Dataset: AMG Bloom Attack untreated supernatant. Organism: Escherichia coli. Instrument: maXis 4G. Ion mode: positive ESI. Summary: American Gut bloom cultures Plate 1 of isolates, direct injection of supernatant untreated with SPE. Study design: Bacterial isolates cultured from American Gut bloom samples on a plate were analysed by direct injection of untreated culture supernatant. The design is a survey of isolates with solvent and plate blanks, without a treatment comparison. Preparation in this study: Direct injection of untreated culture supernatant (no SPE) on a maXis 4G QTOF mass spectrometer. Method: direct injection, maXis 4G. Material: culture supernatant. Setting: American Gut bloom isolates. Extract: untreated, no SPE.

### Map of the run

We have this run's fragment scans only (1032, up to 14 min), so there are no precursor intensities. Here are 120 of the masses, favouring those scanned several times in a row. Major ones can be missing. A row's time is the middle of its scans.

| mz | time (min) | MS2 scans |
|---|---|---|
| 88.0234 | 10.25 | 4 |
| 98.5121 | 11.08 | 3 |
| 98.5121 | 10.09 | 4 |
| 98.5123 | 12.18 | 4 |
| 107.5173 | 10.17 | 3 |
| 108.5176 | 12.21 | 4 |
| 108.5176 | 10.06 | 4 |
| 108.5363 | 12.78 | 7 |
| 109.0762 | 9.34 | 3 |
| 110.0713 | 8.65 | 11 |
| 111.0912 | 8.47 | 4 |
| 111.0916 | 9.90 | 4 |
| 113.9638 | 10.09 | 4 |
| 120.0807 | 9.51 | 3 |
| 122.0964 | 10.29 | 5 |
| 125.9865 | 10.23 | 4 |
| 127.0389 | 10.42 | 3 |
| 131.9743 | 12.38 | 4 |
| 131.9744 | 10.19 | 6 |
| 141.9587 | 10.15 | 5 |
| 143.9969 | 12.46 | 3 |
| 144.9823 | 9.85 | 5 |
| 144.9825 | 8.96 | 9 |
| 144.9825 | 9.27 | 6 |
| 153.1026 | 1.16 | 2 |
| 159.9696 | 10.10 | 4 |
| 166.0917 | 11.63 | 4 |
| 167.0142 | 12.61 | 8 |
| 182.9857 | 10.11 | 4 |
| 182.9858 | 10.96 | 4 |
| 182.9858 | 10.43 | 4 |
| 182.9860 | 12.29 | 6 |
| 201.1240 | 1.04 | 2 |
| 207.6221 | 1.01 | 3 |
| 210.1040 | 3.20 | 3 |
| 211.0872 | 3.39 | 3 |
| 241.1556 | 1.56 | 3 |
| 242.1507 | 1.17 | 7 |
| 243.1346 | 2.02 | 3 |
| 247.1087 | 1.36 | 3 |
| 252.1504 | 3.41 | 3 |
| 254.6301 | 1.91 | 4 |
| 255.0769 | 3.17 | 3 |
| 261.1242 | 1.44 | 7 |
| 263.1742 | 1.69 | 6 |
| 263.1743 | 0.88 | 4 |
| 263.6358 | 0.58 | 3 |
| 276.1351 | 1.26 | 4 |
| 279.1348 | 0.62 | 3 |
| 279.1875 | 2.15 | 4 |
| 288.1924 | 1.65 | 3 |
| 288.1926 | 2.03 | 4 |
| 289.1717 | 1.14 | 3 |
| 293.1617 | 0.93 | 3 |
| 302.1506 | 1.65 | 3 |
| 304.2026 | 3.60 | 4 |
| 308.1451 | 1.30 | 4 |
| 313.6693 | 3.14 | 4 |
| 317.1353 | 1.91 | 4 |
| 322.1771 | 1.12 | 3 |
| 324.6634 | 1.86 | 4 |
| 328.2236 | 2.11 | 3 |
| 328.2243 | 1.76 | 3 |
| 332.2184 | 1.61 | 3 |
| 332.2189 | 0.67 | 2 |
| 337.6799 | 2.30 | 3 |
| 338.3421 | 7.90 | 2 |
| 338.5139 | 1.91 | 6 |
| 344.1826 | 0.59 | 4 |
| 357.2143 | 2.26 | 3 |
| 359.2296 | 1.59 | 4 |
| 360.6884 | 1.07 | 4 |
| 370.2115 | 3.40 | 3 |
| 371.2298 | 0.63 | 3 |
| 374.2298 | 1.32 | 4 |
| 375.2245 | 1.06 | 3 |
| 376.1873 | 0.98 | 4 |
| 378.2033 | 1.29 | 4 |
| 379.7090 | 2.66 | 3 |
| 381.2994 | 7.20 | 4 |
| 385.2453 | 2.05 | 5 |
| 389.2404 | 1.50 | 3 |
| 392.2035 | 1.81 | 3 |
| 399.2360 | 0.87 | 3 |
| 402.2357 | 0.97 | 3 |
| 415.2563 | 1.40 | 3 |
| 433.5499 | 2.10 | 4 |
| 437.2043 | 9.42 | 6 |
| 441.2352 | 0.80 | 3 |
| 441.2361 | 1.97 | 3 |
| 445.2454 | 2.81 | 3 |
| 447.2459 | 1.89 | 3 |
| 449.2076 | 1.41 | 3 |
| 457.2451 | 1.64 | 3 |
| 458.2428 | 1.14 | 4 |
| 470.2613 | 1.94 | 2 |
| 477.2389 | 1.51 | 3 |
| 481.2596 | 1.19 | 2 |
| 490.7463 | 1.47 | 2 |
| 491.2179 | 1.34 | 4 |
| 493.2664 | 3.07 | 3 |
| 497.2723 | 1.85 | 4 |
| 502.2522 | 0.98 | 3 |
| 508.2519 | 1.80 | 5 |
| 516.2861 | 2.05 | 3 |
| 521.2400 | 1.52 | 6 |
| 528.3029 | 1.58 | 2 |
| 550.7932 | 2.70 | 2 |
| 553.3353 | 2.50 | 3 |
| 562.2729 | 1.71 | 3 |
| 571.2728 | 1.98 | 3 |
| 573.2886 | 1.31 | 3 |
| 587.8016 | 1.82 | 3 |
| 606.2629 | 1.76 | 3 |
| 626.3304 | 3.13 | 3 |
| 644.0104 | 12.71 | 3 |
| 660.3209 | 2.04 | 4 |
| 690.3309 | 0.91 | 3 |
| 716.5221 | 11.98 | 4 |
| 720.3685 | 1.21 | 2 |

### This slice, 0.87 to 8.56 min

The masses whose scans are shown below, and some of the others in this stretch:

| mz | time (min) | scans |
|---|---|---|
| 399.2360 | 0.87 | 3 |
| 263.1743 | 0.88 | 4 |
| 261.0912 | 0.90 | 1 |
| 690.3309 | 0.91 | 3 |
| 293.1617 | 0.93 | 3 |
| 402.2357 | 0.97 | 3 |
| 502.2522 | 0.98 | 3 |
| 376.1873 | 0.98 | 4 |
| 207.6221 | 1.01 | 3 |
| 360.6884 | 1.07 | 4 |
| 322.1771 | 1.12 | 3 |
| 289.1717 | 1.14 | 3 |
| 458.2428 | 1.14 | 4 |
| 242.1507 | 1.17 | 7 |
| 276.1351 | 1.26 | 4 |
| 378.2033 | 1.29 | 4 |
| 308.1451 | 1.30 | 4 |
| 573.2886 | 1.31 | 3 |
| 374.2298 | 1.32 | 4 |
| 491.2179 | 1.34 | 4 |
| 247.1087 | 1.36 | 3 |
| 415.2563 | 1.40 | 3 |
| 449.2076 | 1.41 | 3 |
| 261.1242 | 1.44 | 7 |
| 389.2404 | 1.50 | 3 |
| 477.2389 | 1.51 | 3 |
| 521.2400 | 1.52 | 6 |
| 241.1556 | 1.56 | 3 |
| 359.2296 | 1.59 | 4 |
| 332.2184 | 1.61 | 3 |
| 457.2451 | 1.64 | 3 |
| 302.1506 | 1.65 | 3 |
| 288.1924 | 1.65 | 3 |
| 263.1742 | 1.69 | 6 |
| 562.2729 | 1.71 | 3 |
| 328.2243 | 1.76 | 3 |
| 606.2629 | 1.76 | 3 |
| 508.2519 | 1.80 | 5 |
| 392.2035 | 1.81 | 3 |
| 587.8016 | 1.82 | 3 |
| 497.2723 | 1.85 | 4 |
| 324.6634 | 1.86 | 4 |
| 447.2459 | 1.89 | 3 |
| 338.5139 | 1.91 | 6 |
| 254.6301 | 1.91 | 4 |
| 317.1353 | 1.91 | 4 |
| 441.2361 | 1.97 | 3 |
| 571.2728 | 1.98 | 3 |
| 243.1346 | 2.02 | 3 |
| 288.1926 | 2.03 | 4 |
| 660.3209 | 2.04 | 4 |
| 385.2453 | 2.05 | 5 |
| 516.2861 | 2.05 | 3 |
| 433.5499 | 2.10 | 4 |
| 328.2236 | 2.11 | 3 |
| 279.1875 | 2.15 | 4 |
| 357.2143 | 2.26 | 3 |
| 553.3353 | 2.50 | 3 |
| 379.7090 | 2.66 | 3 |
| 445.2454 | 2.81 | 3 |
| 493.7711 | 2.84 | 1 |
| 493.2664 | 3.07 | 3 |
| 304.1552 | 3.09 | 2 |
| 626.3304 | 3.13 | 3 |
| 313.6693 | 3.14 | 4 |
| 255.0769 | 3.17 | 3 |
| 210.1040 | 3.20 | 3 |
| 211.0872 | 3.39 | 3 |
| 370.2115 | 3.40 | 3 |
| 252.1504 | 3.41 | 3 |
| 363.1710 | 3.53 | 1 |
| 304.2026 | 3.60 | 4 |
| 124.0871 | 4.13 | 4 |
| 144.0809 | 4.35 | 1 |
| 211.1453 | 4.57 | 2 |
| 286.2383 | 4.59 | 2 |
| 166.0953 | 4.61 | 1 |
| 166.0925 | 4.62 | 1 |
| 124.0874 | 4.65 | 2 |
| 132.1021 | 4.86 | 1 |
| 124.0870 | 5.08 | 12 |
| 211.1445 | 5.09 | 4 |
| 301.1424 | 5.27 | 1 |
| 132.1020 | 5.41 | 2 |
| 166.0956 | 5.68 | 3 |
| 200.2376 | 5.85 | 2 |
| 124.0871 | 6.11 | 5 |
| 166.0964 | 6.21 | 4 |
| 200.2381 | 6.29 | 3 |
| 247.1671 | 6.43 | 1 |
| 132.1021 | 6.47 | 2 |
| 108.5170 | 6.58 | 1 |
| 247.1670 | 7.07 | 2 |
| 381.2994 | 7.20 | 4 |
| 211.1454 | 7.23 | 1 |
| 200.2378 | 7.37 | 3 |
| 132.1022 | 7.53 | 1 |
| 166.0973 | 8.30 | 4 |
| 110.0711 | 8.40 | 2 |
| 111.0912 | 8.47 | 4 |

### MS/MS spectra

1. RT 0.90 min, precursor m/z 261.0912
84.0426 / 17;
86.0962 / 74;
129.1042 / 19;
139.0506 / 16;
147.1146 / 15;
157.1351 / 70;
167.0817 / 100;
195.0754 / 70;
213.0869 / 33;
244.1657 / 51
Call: Ion formula probably C10H17N2O4S+. The call may need more than this one scan.

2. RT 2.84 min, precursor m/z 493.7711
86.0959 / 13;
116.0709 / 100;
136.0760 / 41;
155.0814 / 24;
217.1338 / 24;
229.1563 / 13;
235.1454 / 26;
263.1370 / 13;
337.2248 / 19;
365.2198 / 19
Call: By mass alone: 116.0709 C5H10NO2+, 86.0959 C5H12N+. No confident formula. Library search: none.

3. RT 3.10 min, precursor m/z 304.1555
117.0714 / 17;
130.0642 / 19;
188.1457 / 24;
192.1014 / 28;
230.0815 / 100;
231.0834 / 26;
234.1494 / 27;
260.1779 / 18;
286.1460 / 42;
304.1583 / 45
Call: Likely formula C17H21NO4 ([M+H]+, ion C17H22NO4+).
Peak formulas, by exact mass: m/z 192.1014 C11H14NO2+ | m/z 230.0815 C13H12NO3+ | m/z 234.1494 C14H20NO2+ | m/z 286.1460 C17H20NO3+ | m/z 304.1583 precursor
Chance of each structure for C17H21NO4 [M+H]+: Cc1ccc2c(c1)C(O)(C1COC(C)(C)CC1=O)C(=O)N2C, p=15% | CCN1C(=O)C(O)(C2COC(C)(C)CC2=O)c2ccccc21, p=5% | Hydromorphinol, CN1CCC23c4c5ccc(O)c4OC2C(O)CCC3(O)C1C5, p=4% | none of these, p=76%

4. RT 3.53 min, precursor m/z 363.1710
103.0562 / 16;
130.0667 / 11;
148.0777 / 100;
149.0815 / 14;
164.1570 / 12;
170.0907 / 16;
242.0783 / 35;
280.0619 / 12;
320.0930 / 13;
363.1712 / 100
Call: No confident formula. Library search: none.

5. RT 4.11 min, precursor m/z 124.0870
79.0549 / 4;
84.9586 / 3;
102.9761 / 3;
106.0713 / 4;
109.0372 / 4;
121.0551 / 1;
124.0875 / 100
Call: Likely formula C6H9N3 ([M+H]+, ion C6H10N3+).

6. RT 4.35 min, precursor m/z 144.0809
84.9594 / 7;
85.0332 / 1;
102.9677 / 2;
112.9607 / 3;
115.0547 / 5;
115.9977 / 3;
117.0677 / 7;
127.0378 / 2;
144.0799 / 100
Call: Ion formula probably C10H10N+.

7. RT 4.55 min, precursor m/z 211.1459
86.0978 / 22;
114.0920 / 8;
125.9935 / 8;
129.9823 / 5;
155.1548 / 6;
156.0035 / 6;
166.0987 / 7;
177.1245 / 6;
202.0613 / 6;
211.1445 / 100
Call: The ion is C11H19N2O2+. A better scan would help confirm this.

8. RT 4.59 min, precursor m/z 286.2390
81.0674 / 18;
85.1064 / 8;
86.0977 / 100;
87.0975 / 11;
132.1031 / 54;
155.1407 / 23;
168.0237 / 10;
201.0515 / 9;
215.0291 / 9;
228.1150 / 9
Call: Tentatively Leu-C10:0, CCCCCCCCCC(=O)NC(CC(C)C)C(=O)O or a related isomer (C16H31NO3, [M+H]+). Class: Carboxylic acids and derivatives. A better scan would help confirm this.
Peak formulas, by exact mass: m/z 86.0977 C5H12N+ | m/z 132.1031 C6H14NO2+
Chance of each structure for C16H31NO3 [M+H]+: Leu-C10:0, CCCCCCCCCC(=O)NC(CC(C)C)C(=O)O, p=39% | 2-(decanoylamino)hexanoic acid, CCCCCCCCCC(=O)NC(CCCC)C(=O)O, p=13% | 2-(decanoylamino)-3-methylpentanoic acid, CCCCCCCCCC(=O)NC(C(=O)O)C(C)CC (in silico), p=3% | none of these, p=45%

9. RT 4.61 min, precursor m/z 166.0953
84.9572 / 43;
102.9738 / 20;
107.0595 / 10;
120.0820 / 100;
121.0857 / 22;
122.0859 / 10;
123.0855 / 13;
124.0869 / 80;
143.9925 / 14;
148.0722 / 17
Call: By mass alone: 124.0869 C6H10N3+. No confident formula. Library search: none.

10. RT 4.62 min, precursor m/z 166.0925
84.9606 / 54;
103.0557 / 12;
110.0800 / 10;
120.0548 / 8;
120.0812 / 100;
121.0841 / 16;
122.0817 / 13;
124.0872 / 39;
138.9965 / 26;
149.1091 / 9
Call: No confident formula. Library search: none.

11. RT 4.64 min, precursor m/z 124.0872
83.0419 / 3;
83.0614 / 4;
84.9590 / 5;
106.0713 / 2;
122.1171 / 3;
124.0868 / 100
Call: Ion formula probably C6H10N3+.

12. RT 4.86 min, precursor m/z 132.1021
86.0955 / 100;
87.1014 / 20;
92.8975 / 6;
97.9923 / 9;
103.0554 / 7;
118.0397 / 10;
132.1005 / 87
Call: Precursor loses CH2O2 to 86.0955. No confident formula. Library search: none.

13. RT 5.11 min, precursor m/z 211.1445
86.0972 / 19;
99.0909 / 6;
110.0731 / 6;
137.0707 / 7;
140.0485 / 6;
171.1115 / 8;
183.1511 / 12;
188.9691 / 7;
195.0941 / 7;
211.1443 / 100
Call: Likely formula C11H18N2O2 ([M+H]+, ion C11H19N2O2+).

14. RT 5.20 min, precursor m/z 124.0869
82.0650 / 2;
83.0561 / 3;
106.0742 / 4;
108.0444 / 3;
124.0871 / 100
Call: Likely formula C6H9N3 ([M+H]+, ion C6H10N3+).

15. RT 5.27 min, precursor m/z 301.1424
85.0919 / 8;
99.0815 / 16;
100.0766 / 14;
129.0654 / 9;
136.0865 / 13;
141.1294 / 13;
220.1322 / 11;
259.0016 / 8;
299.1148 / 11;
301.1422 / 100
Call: Ion formula probably C16H22NaO4+. A better scan would help confirm this.

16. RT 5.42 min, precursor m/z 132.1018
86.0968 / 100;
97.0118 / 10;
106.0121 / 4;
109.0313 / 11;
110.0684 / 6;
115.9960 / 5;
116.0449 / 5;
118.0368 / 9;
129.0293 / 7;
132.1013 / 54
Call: Likely formula C6H13NO2 ([M+H]+, ion C6H14NO2+). Class: Carboxylic acids and derivatives.
Peak formulas, by exact mass: m/z 86.0968 C5H12N+ | m/z 132.1013 precursor
Chance of each structure for C6H13NO2 [M+H]+: Leucine, CC(C)CC(N)C(=O)O, p=34% | none of these, p=66%

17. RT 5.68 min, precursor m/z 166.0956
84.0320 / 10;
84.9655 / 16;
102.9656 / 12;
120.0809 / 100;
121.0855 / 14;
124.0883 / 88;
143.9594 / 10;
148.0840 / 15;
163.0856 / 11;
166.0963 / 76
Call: Precursor loses H2O to 148.0840. By mass alone: 120.0809 C8H10N+. No confident formula. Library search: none.

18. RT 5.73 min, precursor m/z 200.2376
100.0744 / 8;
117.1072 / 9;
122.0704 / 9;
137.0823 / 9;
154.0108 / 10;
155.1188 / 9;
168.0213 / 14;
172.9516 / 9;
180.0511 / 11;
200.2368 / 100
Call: Ion formula probably C13H30N+.

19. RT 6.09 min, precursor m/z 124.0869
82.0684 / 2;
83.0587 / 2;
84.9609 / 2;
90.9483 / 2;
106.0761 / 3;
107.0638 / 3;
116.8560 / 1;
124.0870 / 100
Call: Ion formula probably C6H10N3+.

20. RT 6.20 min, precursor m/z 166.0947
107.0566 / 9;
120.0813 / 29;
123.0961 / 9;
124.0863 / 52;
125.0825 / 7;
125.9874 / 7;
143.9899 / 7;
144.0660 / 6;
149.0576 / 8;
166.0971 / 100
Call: No confident formula. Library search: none.

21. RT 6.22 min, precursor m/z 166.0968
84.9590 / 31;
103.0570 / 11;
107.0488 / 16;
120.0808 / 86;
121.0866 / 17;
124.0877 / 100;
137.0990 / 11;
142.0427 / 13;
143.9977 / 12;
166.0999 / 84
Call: By mass alone: 120.0808 C8H10N+. No confident formula. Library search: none.

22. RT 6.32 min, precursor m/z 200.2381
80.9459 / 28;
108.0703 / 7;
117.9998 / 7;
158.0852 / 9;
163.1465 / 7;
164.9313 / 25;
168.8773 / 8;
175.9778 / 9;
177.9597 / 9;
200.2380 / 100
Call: Ion formula probably C13H30N+.

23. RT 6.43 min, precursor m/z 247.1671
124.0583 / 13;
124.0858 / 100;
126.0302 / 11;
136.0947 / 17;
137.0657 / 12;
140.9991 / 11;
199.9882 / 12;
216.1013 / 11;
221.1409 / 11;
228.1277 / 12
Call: Ion formula probably C11H23N2O4+. A better scan would help confirm this. Much of the strong signal is not assigned to this ion.

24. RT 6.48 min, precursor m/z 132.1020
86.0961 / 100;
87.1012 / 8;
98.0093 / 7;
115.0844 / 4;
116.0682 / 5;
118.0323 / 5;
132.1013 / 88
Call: Tentatively Leucine, CC(C)CC(N)C(=O)O or a related isomer (C6H13NO2, [M+H]+). Class: Carboxylic acids and derivatives.
Peak formulas, by exact mass: m/z 86.0961 C5H12N+ | m/z 132.1013 precursor

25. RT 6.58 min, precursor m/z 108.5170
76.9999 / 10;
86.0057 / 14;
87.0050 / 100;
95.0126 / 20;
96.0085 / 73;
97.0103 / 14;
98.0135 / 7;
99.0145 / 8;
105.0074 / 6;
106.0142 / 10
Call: No confident formula. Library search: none.

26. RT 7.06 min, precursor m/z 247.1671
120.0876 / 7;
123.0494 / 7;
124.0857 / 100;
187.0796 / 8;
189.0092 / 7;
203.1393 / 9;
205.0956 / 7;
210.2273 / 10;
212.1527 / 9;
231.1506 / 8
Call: The ion is C12H19N6+. A better scan would help confirm this.

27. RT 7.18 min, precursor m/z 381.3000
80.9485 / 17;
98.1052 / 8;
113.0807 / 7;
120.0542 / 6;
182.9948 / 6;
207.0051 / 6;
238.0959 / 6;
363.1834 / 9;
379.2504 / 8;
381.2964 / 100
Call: The ion is C21H42NaO4+. Another ion of the same compound would help confirm this.

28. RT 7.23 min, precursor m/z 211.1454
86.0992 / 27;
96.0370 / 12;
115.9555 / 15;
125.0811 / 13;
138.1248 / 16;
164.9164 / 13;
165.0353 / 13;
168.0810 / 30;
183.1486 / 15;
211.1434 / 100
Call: The ion is C11H19N2O2+. A better scan would help confirm this. Much of the strong signal is not assigned to this ion.

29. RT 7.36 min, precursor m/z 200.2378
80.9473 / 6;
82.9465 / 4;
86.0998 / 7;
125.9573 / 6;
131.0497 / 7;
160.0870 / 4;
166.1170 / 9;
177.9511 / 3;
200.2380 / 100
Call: Ion formula probably C13H30N+.

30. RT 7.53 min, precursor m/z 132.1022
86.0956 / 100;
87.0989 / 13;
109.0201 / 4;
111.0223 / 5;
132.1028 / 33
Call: Tentatively Leucine, CC(C)CC(N)C(=O)O or a related isomer (C6H13NO2, [M+H]+). Class: Carboxylic acids and derivatives. A better scan would help confirm this.
Peak formulas, by exact mass: m/z 86.0956 C5H12N+ | m/z 132.1028 precursor

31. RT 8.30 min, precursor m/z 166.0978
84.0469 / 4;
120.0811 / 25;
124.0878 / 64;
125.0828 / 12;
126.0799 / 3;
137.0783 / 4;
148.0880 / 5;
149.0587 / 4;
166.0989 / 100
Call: Likely formula C8H11N3O ([M+H]+, ion C8H12N3O+).
Peak formulas, by exact mass: m/z 124.0878 C6H10N3+ | m/z 148.0880 C8H10N3+ | m/z 166.0989 precursor

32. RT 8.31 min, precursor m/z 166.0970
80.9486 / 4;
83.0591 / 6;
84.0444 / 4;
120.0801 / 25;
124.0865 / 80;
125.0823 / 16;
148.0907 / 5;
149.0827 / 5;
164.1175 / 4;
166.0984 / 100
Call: Likely formula C8H11N3O ([M+H]+, ion C8H12N3O+). A better scan would help confirm this.
Peak formulas, by exact mass: m/z 84.0444 C4H6NO+ | m/z 124.0865 C6H10N3+ | m/z 166.0984 precursor
Chance of each structure for C8H11N3O [M+H]+: N-(2,5-dimethylpyrimidin-4-yl)acetamide, CC(=O)Nc1nc(C)ncc1C (in silico), p=7% | N-(4,6-dimethylpyrimidin-2-yl)acetamide, CC(=O)Nc1nc(C)cc(C)n1, p=3% | none of these, p=90%

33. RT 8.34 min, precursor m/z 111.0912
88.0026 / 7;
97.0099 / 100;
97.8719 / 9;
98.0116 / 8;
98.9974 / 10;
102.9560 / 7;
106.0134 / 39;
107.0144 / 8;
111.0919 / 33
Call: Ion formula probably C6H11N2+. Much of the strong signal is not assigned to this ion.

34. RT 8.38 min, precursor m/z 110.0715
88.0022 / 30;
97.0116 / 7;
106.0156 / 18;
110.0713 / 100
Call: Likely formula C5H7N3 ([M+H]+, ion C5H8N3+).

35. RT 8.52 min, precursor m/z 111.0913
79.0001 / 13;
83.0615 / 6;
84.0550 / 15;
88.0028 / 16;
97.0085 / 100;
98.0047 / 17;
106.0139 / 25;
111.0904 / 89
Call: By mass alone: 83.0615 C4H7N2+. No confident formula. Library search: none.

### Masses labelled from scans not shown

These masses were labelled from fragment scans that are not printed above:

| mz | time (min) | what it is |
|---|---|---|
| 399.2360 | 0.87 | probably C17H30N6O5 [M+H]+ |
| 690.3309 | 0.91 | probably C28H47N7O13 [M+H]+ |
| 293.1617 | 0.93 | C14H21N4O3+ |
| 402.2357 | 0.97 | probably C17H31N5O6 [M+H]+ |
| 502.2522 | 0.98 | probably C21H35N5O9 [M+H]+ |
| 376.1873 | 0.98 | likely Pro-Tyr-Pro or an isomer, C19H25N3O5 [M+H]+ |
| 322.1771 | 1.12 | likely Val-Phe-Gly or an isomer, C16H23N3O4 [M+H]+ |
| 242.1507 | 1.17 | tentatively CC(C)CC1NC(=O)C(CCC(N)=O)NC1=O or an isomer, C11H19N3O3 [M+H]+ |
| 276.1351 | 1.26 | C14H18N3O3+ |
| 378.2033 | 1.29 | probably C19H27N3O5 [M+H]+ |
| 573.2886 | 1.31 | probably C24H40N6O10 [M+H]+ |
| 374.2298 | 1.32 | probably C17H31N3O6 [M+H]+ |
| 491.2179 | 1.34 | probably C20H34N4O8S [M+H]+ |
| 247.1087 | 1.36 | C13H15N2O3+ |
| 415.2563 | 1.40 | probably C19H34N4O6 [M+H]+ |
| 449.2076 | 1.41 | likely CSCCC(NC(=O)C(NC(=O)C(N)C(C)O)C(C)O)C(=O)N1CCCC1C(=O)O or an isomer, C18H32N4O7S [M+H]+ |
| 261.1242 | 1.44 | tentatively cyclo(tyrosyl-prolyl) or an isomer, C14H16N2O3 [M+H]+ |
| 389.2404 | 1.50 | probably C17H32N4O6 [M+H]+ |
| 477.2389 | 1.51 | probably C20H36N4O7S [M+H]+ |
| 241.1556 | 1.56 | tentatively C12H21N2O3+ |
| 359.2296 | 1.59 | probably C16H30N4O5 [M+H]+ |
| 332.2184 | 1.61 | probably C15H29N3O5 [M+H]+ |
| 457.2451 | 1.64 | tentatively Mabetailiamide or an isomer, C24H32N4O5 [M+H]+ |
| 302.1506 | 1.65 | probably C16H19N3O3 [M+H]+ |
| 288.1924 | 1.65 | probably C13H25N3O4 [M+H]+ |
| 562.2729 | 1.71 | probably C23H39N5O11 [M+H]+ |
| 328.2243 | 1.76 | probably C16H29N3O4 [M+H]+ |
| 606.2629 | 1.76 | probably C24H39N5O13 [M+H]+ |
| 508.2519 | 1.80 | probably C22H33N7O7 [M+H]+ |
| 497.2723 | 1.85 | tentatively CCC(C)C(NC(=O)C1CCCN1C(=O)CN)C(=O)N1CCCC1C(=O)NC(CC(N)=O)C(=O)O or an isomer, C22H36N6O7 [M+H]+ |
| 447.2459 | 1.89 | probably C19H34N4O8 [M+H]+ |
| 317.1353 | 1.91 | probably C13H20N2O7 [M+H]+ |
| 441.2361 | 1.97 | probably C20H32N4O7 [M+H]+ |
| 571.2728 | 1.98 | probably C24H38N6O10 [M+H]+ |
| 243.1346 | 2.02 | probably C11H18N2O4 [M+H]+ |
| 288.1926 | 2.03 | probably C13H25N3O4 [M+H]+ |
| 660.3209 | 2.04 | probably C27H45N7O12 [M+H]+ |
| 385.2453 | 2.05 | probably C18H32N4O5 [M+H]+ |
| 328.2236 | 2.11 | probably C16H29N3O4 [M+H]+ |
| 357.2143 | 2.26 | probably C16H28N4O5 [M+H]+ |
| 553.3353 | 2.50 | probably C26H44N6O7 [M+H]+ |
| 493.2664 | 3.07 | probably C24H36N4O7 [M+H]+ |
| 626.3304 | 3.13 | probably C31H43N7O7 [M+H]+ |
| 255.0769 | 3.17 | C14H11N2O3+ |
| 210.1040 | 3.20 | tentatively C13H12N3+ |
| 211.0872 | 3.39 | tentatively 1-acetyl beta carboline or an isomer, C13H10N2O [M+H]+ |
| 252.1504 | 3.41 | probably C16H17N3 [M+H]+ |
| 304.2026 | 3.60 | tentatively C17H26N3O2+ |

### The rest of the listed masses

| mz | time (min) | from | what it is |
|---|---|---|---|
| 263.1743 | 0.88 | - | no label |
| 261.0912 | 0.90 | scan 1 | tentatively C10H17N2O4S+ |
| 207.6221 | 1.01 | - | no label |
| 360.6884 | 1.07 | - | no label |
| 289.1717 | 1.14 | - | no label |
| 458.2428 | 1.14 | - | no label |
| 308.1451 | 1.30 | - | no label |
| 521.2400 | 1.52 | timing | probably [2M+H]+ of the molecule that gives 261.1242 (tentatively cyclo(tyrosyl-prolyl) or an isomer) |
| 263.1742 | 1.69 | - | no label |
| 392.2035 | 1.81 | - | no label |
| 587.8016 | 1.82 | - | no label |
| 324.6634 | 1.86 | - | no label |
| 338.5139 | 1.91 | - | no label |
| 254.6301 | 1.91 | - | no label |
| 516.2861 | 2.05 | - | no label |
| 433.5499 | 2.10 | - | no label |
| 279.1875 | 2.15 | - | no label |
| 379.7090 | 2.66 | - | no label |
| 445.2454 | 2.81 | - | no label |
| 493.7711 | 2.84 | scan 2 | no label |
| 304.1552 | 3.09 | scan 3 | probably C17H21NO4 [M+H]+ |
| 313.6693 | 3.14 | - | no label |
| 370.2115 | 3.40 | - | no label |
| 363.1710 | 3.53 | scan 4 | no label |
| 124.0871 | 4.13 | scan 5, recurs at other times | probably C6H9N3 [M+H]+ (perhaps background, or a peak's tail) |
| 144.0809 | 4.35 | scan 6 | tentatively C10H10N+ |
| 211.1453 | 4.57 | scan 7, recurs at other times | probably C11H19N2O2+ (perhaps background, or a peak's tail) |
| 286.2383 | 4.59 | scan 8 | tentatively Leu-C10:0 or an isomer, C16H31NO3 [M+H]+ |
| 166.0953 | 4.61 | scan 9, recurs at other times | no label (perhaps background, or a peak's tail) |
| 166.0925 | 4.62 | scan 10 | no label |
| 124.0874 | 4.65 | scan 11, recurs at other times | tentatively C6H10N3+ (perhaps background, or a peak's tail) |
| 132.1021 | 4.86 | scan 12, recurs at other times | no label (perhaps background, or a peak's tail) |
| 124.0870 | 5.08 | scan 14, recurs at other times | probably C6H9N3 [M+H]+ (perhaps background, or a peak's tail) |
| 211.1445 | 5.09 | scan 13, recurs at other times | probably C11H18N2O2 [M+H]+ (perhaps background, or a peak's tail) |
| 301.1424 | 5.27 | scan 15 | tentatively C16H22NaO4+ |
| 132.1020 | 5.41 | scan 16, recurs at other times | probably C6H13NO2 [M+H]+ (perhaps background, or a peak's tail) |
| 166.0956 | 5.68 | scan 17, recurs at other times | no label (perhaps background, or a peak's tail) |
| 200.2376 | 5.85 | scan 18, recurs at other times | tentatively C13H30N+ (perhaps background, or a peak's tail) |
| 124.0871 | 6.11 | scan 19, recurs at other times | tentatively C6H10N3+ (perhaps background, or a peak's tail) |
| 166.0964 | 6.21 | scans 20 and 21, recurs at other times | no label (perhaps background, or a peak's tail) |
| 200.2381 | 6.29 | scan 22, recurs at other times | tentatively C13H30N+ (perhaps background, or a peak's tail) |
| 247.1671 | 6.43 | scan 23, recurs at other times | tentatively C11H23N2O4+ (the spectrum may be mixed) (perhaps background, or a peak's tail) |
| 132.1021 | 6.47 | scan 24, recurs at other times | tentatively Leucine or an isomer, C6H13NO2 [M+H]+ (perhaps background, or a peak's tail) |
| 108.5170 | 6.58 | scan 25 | no label |
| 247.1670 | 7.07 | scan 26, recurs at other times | probably C12H19N6+ (perhaps background, or a peak's tail) |
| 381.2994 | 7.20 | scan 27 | probably C21H42NaO4+ |
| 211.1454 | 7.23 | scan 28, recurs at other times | probably C11H19N2O2+ (the spectrum may be mixed) (perhaps background, or a peak's tail) |
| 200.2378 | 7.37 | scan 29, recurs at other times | tentatively C13H30N+ (perhaps background, or a peak's tail) |
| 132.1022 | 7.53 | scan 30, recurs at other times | tentatively Leucine or an isomer, C6H13NO2 [M+H]+ (perhaps background, or a peak's tail) |
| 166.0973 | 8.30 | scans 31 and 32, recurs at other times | probably C8H11N3O [M+H]+ (perhaps background, or a peak's tail) |
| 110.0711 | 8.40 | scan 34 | probably C5H7N3 [M+H]+ |
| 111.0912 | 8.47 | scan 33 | tentatively C6H11N2+ (the spectrum may be mixed) |

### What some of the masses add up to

- At 1.44 min, 2 masses probably come from one molecule, tentatively cyclo(tyrosyl-prolyl) or an isomer (C14H16N2O3): 261.1242 [M+H]+ and 521.2400 [2M+H]+.